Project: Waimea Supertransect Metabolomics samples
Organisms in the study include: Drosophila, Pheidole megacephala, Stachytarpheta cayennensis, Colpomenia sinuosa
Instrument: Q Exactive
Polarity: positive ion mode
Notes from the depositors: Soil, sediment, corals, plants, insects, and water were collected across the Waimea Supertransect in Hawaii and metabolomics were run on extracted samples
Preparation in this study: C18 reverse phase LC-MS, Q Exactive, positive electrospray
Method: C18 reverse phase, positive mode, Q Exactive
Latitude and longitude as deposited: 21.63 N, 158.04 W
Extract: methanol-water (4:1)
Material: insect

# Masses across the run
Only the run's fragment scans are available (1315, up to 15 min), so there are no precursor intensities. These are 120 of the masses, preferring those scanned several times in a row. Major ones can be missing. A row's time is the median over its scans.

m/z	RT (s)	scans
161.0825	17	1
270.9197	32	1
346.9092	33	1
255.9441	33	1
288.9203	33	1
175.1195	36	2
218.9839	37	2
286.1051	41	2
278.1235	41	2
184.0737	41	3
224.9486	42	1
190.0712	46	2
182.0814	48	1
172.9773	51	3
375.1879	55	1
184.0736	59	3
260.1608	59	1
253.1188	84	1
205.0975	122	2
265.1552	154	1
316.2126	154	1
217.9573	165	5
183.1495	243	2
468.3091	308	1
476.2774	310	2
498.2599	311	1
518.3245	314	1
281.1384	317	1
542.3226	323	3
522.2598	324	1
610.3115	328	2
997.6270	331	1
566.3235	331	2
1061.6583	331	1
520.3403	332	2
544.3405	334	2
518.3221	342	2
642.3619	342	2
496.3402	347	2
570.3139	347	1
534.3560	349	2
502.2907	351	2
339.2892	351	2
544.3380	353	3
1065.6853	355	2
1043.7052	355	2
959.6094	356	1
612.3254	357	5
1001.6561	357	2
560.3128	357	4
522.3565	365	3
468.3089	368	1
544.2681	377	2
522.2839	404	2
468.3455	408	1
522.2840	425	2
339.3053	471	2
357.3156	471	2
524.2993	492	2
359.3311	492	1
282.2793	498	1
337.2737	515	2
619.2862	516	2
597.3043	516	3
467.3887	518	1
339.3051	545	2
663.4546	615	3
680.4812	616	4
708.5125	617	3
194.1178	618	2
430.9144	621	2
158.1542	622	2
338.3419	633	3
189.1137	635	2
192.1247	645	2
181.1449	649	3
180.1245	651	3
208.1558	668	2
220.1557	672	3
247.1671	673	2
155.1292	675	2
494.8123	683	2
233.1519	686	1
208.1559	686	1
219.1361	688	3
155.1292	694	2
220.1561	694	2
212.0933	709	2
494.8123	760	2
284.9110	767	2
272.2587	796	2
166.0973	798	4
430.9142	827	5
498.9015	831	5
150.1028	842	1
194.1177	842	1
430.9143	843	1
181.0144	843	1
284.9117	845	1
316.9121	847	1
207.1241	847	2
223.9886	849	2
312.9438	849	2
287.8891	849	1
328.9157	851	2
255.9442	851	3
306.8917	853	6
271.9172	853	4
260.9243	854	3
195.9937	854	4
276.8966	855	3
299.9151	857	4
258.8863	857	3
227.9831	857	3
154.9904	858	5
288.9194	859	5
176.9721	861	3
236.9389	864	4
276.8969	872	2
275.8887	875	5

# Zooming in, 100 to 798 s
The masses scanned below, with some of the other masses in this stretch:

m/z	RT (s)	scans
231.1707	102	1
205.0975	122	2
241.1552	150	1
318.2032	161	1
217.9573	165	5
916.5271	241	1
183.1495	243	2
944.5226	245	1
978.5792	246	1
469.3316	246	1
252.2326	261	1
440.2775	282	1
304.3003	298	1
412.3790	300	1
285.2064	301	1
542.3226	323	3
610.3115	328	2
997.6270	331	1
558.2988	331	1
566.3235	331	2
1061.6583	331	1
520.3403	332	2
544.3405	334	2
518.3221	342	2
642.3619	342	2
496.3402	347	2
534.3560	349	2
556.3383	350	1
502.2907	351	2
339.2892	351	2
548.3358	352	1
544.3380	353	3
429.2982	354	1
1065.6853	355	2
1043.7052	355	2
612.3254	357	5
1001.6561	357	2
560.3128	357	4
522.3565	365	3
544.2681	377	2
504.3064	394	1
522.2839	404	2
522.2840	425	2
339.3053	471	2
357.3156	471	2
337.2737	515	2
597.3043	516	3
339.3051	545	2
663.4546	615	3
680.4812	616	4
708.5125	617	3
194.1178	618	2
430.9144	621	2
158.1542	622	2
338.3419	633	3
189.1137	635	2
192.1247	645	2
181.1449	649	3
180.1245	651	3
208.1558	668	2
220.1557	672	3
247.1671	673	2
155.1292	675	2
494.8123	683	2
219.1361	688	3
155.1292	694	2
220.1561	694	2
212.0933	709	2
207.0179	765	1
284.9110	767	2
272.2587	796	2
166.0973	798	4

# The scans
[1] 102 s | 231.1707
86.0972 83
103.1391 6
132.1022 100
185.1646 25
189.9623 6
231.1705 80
Ion C11H23N2O3+, likely [M+H]+ of C11H22N2O3; structure open. (p = 0.91).
Assigned peaks: 231.1705 C11H23N2O3+ (precursor); 132.1022 C6H14NO2+ (loss of C5H9NO); 86.0972 C5H12N+
Possible structures for C11H22N2O3 [M+H]+ (probability): 2-(5-aminopentanoylamino)-4-methylpentanoic acid, CC(C)CC(NC(=O)CCCCN)C(=O)O, p=0.22; Valylleucine, CC(C)CC(NC(=O)C(N)C(C)C)C(=O)O, p=0.06; 2-(3-isobutylureido)-3-methylpentanoic acid, CCC(C)C(NC(=O)NCC(C)C)C(=O)O, p=0.03; something else, p=0.69

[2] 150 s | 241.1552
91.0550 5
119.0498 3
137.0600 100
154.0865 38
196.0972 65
Ion C12H21N2O3+, likely [M+NH4]+ of C12H17NO3; structure open. (p = 0.87).
Assigned peaks: 196.0972 C10H14NO3+ (loss of C2H7N); 154.0865 C8H12NO2+ (loss of C4H9NO); 137.0600 C8H9O2+; 91.0550 C7H7+
Possible structures for C12H17NO3 [M+NH4]+ (probability): N-[2-(3,4-dihydroxyphenyl)ethyl]butanamide, CCCC(=O)NCCc1ccc(O)c(O)c1 (in silico), p=0.21; something else, p=0.79

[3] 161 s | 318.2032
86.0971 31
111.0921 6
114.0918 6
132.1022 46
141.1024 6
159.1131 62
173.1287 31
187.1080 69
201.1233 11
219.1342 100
Ion C14H28N3O5+, likely [M+H]+ of C14H27N3O5; structure open. (p = 1.00).
Assigned peaks: 219.1342 C9H19N2O4+ (loss of C5H9NO); 187.1080 C8H15N2O3+; 173.1287 C8H17N2O2+; 159.1131 C7H15N2O2+; 141.1024 C7H13N2O+; 132.1022 C6H14NO2+; 114.0918 C6H12NO+; 111.0921 C6H11N2+; 86.0971 C5H12N+

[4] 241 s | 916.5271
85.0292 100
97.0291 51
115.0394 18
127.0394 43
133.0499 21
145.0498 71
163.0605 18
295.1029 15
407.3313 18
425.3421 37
Ion C46H78NO17+, likely [M+NH4]+ of C46H74O17; structure open. (p = 0.99).
Assigned peaks: 295.1029 C11H19O9+; 163.0605 C6H11O5+; 145.0498 C6H9O4+; 133.0499 C5H9O4+; 127.0394 C6H7O3+; 115.0394 C5H7O3+; 97.0291 C5H5O2+; 85.0292 C4H5O2+
Possible structures for C46H74O17 [M+NH4]+ (probability): CC1(C)CCC2(C(=O)O)CCC3C(=CCC4C3(C)CCC3C(C)(C)C(OC5OC(CO)C(O)C(OC6OC(COC7OCC(O)C(O)C7O)C(O)C(O)C6O)C5O)CCC34C)C2C1, p=0.06; Bacopasaponin C, CC(C)=CC1COC23CC4(CO2)C(CCC2C5(C)CCC(OC6OCC(O)C(OC7OC(CO)C(O)C(O)C7O)C6OC6OC(CO)C(O)C6O)C(C)(C)C5CCC24C)C3C1(C)O, p=0.04; something else, p=0.90

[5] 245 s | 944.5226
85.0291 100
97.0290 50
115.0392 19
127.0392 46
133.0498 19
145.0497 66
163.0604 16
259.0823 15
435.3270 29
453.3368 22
Tentatively CC1(C)CC2C3=CCC4C5(C)CCC(OC6OC(COC7OCC(O)C(O)C7OC7OC(CO)C(O)C(O)C7O)C(O)C(O)C6O)C(C)(C)C5CCC4(C)C3(C)CC(O)C23CC1OC3=O or a related isomer (C47H74O18, [M+NH4]+). (p = 0.52).
Assigned peaks: 435.3270 C30H43O2+; 259.0823 C11H15O7+; 163.0604 C6H11O5+; 145.0497 C6H9O4+; 133.0498 C5H9O4+; 127.0392 C6H7O3+; 115.0392 C5H7O3+; 97.0290 C5H5O2+; 85.0291 C4H5O2+

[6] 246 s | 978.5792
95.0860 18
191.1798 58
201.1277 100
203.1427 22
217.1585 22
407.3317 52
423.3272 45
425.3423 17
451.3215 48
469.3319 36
Fragments with one fitting formula: 95.0860 C7H11+. No formula scored well. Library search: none.

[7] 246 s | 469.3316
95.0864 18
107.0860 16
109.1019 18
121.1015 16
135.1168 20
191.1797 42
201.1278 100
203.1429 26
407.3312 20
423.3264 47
Composition C30H45O4+; not identified further. (p = 1.00).
Assigned peaks: 201.1278 C14H17O+; 191.1797 C14H23+; 135.1168 C10H15+; 121.1015 C9H13+; 109.1019 C8H13+; 107.0860 C8H11+; 95.0864 C7H11+

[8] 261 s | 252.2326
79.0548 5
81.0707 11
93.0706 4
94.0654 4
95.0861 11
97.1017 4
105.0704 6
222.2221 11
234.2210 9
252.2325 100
A weak lead: SPB 16:2;O2, C16H31NO2, [M+H-H2O]+. (p = 0.63).
Assigned peaks: 252.2325 C16H30NO+ (precursor); 222.2221 C15H28N+ (loss of CH2O); 105.0704 C8H9+; 97.1017 C7H13+; 95.0861 C7H11+; 94.0654 C6H8N+; 93.0706 C7H9+; 81.0707 C6H9+; 79.0548 C6H7+

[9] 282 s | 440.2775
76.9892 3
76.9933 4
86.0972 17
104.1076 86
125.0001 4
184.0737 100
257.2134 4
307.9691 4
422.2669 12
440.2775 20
Lipid: LPC 12:0 (C20H42NO7P, [M+H]+). Branching and the place of the chain on the backbone are not determined.
Assigned peaks: 440.2775 C20H43NO7P+ (precursor); 184.0737 C5H15NO4P+; 104.1076 C5H14NO+; 86.0972 C5H12N+

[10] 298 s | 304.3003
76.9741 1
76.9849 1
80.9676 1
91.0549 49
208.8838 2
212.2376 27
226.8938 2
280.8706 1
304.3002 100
Composition C21H38N+; not identified further. (p = 1.00).
Assigned peaks: 304.3002 C21H38N+ (precursor); 212.2376 C14H30N+ (loss of C7H8); 91.0549 C7H7+

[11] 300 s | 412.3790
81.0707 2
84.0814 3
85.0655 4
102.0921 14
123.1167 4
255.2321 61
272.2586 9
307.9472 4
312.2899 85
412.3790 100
Ion C25H50NO3+, likely [M+H]+ of C25H49NO3; structure open.

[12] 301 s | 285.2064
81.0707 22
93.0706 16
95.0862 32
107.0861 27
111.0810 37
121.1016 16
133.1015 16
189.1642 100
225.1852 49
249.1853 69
Composition C16H29O4+; not identified further. (p = 1.00).
Assigned peaks: 249.1853 C16H25O2+ (loss of 2 H2O); 225.1852 C14H25O2+ (loss of C2H4O2); 189.1642 C14H21+; 133.1015 C10H13+; 121.1016 C9H13+; 111.0810 C7H11O+; 107.0861 C8H11+; 95.0862 C7H11+; 93.0706 C7H9+; 81.0707 C6H9+

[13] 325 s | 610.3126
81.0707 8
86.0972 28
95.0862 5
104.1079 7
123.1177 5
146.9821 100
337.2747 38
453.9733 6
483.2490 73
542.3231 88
Fragments with one fitting formula: 104.1079 C5H14NO+, 95.0862 C7H11+, 86.0972 C5H12N+, 81.0707 C6H9+. Candidate ion formulas, none certain: C29H50NNaO9P+, score 0.42. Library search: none.

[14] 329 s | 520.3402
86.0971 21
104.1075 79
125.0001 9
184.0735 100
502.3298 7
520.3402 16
[M+H]+ of LPC 18:2, C26H50NO7P (rule-based lipid annotation). The chain is known only by its carbons and double bonds.
Assigned peaks: 520.3402 C26H51NO7P+ (precursor); 184.0735 C5H15NO4P+; 125.0001 C2H6O4P+; 104.1075 C5H14NO+; 86.0971 C5H12N+

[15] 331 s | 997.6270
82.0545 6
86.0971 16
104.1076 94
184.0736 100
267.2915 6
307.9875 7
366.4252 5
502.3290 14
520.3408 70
Fragments with one fitting formula: 104.1076 C5H14NO+, 86.0971 C5H12N+. No formula scored well. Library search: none.

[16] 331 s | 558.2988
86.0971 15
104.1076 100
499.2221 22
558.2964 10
A weak lead: LPC 18:2, C26H50NO7P, [M+K]+. (p = 0.58).
Assigned peaks: 558.2964 C26H50KNO7P+ (precursor); 104.1076 C5H14NO+; 86.0971 C5H12N+

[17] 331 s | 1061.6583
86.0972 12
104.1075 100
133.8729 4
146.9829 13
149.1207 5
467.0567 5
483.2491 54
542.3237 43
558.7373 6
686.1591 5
Elutes with scan 14, and the two masses fit one molecule, C26H50NO7P, as [M+H]+ there and [2M+Na]+ here. The ion is then C52H100N2NaO14P2+.
Assigned peaks: 146.9829 C2H5NaO4P+; 104.1075 C5H14NO+; 86.0972 C5H12N+

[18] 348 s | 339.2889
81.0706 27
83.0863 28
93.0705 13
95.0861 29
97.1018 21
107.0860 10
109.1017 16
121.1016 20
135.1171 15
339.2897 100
Composition C21H39O3+; not identified further. (p = 1.00). Class: Glycerolipids.
Assigned peaks: 339.2897 C21H39O3+ (precursor); 135.1171 C10H15+; 121.1016 C9H13+; 109.1017 C8H13+; 107.0860 C8H11+; 97.1018 C7H13+; 95.0861 C7H11+; 93.0705 C7H9+; 83.0863 C6H11+; 81.0706 C6H9+

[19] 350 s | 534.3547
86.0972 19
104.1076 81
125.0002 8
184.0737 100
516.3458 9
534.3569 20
Fragments are those of a lysophosphatidylcholine. Mass fits LPC 19:2, C27H52NO7P, as [M+H]+.
Assigned peaks: 534.3569 C27H53NO7P+ (precursor); 516.3458 C27H51NO6P+ (loss of H2O); 184.0737 C5H15NO4P+; 125.0002 C2H6O4P+; 104.1076 C5H14NO+; 86.0972 C5H12N+

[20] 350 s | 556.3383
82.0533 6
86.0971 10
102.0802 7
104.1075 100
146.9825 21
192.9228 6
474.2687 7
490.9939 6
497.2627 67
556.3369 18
Appears at about the same time as scan 19, and the two masses fit one molecule, C27H52NO7P, as [M+H]+ there and [M+Na]+ here. A weak lead: LPC 19:2, C27H52NO7P, [M+Na]+. This ion alone may not settle the call. (p = 0.91).
Assigned peaks: 556.3369 C27H52NNaO7P+ (precursor); 146.9825 C2H5NaO4P+; 104.1075 C5H14NO+; 86.0971 C5H12N+

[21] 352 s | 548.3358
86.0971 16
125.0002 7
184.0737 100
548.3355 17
Composition C27H51NO8P+; not identified further. (p = 0.94).
Assigned peaks: 548.3355 C27H51NO8P+ (precursor); 184.0737 C5H15NO4P+; 125.0002 C2H6O4P+; 86.0971 C5H12N+

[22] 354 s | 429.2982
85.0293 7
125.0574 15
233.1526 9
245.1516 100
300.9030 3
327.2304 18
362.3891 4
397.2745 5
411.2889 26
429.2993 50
Tentative composition C25H42NaO4+. (p = 0.50).
Assigned peaks: 429.2993 C25H42NaO4+ (precursor); 411.2889 C25H40NaO3+ (loss of H2O); 397.2745 C24H38NaO3+ (loss of CH4O); 327.2304 C20H32NaO2+; 245.1516 C14H22NaO2+; 233.1526 C13H22NaO2+; 125.0574 C5H10NaO2+; 85.0293 C4H5O2+

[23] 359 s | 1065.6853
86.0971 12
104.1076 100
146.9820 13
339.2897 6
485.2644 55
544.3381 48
Composition C52H104N2NaO14P2+; not identified further. (p = 0.99).
Assigned peaks: 339.2897 C19H40NaO3+; 146.9820 C2H5NaO4P+; 104.1076 C5H14NO+; 86.0971 C5H12N+

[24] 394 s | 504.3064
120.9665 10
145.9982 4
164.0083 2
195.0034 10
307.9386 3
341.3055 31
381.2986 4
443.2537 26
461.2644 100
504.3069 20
Composition C23H48NNaO7P+; not identified further.

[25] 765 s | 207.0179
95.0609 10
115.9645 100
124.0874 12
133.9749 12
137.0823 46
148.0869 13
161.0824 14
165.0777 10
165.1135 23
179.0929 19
Fragments with one fitting formula: 95.0609 C5H7N2+. No formula scored well. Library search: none.

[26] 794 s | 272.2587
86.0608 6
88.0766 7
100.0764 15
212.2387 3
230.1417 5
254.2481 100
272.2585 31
Ion C16H34NO2+, likely [M+H]+ of C16H33NO2; structure open. (p = 0.79).
Assigned peaks: 272.2585 C16H34NO2+ (precursor); 254.2481 C16H32NO+ (loss of H2O); 100.0764 C5H10NO+; 88.0766 C4H10NO+; 86.0608 C4H8NO+
Possible structures for C16H33NO2 [M+H]+ (probability): CCCCCCCCCCCCN1CCOC(O)C1 (in silico), p=0.11; something else, p=0.89

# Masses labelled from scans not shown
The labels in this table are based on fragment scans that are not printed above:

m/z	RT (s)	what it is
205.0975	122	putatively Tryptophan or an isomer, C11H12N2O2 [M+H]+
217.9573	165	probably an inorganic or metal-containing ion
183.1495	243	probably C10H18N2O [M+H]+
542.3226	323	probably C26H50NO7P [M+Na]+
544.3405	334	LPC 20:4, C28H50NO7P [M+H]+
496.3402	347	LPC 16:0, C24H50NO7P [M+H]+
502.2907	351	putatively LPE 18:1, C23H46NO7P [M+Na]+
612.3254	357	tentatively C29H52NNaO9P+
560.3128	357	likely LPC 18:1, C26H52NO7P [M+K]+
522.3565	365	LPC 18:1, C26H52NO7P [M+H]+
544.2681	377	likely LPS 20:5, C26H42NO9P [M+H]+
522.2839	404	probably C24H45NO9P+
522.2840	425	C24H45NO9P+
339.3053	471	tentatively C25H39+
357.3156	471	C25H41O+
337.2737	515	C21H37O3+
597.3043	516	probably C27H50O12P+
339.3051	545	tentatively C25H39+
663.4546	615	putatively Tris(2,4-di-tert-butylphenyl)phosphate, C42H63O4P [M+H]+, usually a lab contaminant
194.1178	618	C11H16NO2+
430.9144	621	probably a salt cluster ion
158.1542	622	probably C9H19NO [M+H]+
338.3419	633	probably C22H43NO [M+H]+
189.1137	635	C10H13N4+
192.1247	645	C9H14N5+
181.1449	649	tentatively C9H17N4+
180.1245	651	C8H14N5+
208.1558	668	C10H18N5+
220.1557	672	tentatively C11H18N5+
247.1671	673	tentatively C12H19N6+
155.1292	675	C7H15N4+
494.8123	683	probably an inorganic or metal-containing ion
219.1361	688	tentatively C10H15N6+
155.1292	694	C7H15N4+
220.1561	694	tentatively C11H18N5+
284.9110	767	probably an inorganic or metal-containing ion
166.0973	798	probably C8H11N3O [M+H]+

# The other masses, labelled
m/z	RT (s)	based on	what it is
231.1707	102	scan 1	probably C11H22N2O3 [M+H]+
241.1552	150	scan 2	probably C12H17NO3 [M+NH4]+
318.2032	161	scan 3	probably C14H27N3O5 [M+H]+
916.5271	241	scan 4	probably C46H74O17 [M+NH4]+
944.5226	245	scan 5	tentatively CC1(C)CC2C3=CCC4C5(C)CCC(OC6OC(COC7OCC(O)C(O)C7OC7OC(CO)C(O)C(O)C7O)C(O)C(O)C6O)C(C)(C)C5CCC4(C)C3(C)CC(O)C23CC1OC3=O or an isomer, C47H74O18 [M+NH4]+
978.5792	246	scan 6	unknown
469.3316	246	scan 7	C30H45O4+
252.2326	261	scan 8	tentatively SPB 16:2;O2, C16H31NO2 [M+H-H2O]+
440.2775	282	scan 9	LPC 12:0, C20H42NO7P [M+H]+
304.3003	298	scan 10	C21H38N+
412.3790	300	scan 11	probably C25H49NO3 [M+H]+
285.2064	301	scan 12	C16H29O4+
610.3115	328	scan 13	unknown
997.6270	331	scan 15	unknown
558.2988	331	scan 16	tentatively LPC 18:2, C26H50NO7P [M+K]+
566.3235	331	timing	probably [M+Na]+ of the molecule that gives 544.3405 (LPC 20:4)
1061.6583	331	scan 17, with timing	probably [2M+Na]+ of the molecule that gives 520.3403 (LPC 18:2)
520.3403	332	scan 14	LPC 18:2, C26H50NO7P [M+H]+
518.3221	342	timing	probably [M+Na]+ of the molecule that gives 496.3402 (LPC 16:0)
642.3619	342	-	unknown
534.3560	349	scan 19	LPC 19:2, C27H52NO7P [M+H]+
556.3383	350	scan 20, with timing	probably [M+Na]+ of the molecule that gives 534.3560 (LPC 19:2)
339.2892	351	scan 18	C21H39O3+
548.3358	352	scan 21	C27H51NO8P+
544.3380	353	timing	probably [M+Na]+ of the molecule that gives 560.3128 (likely LPC 18:1)
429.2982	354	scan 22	tentatively C25H42NaO4+
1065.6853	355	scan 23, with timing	probably [2M+Na]+ of the molecule that gives 560.3128 (likely LPC 18:1)
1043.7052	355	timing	probably [2M+H]+ of the molecule that gives 560.3128 (likely LPC 18:1)
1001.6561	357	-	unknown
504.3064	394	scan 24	probably C23H48NNaO7P+
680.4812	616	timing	probably [M+NH4]+ of the molecule that gives 663.4546 (putatively Tris(2,4-di-tert-butylphenyl)phosphate), usually a lab contaminant
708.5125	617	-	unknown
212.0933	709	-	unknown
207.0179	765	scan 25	unknown
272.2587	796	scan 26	probably C16H33NO2 [M+H]+

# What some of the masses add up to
- At 332 s, 2 masses probably come from one molecule, LPC 18:2 (C26H50NO7P): 520.3403 [M+H]+ and 1061.6583 [2M+Na]+.
- At 334 s, 2 masses probably come from one molecule, LPC 20:4 (C28H50NO7P): 544.3405 [M+H]+ and 566.3235 [M+Na]+.
- At 347 s, 2 masses probably come from one molecule, LPC 16:0 (C24H50NO7P): 496.3402 [M+H]+ and 518.3221 [M+Na]+.
- At 349 s, 2 masses probably come from one molecule, LPC 19:2 (C27H52NO7P): 534.3560 [M+H]+ and 556.3383 [M+Na]+.
- At 357 s, 4 masses probably come from one molecule, likely LPC 18:1 (C26H52NO7P): 560.3128 [M+K]+, 544.3380 [M+Na]+, 1043.7052 [2M+H]+ and 1065.6853 [2M+Na]+.
- At 615 s, 2 masses probably come from one molecule, putatively Tris(2,4-di-tert-butylphenyl)phosphate (C42H63O4P), usually a lab contaminant: 663.4546 [M+H]+ and 680.4812 [M+NH4]+.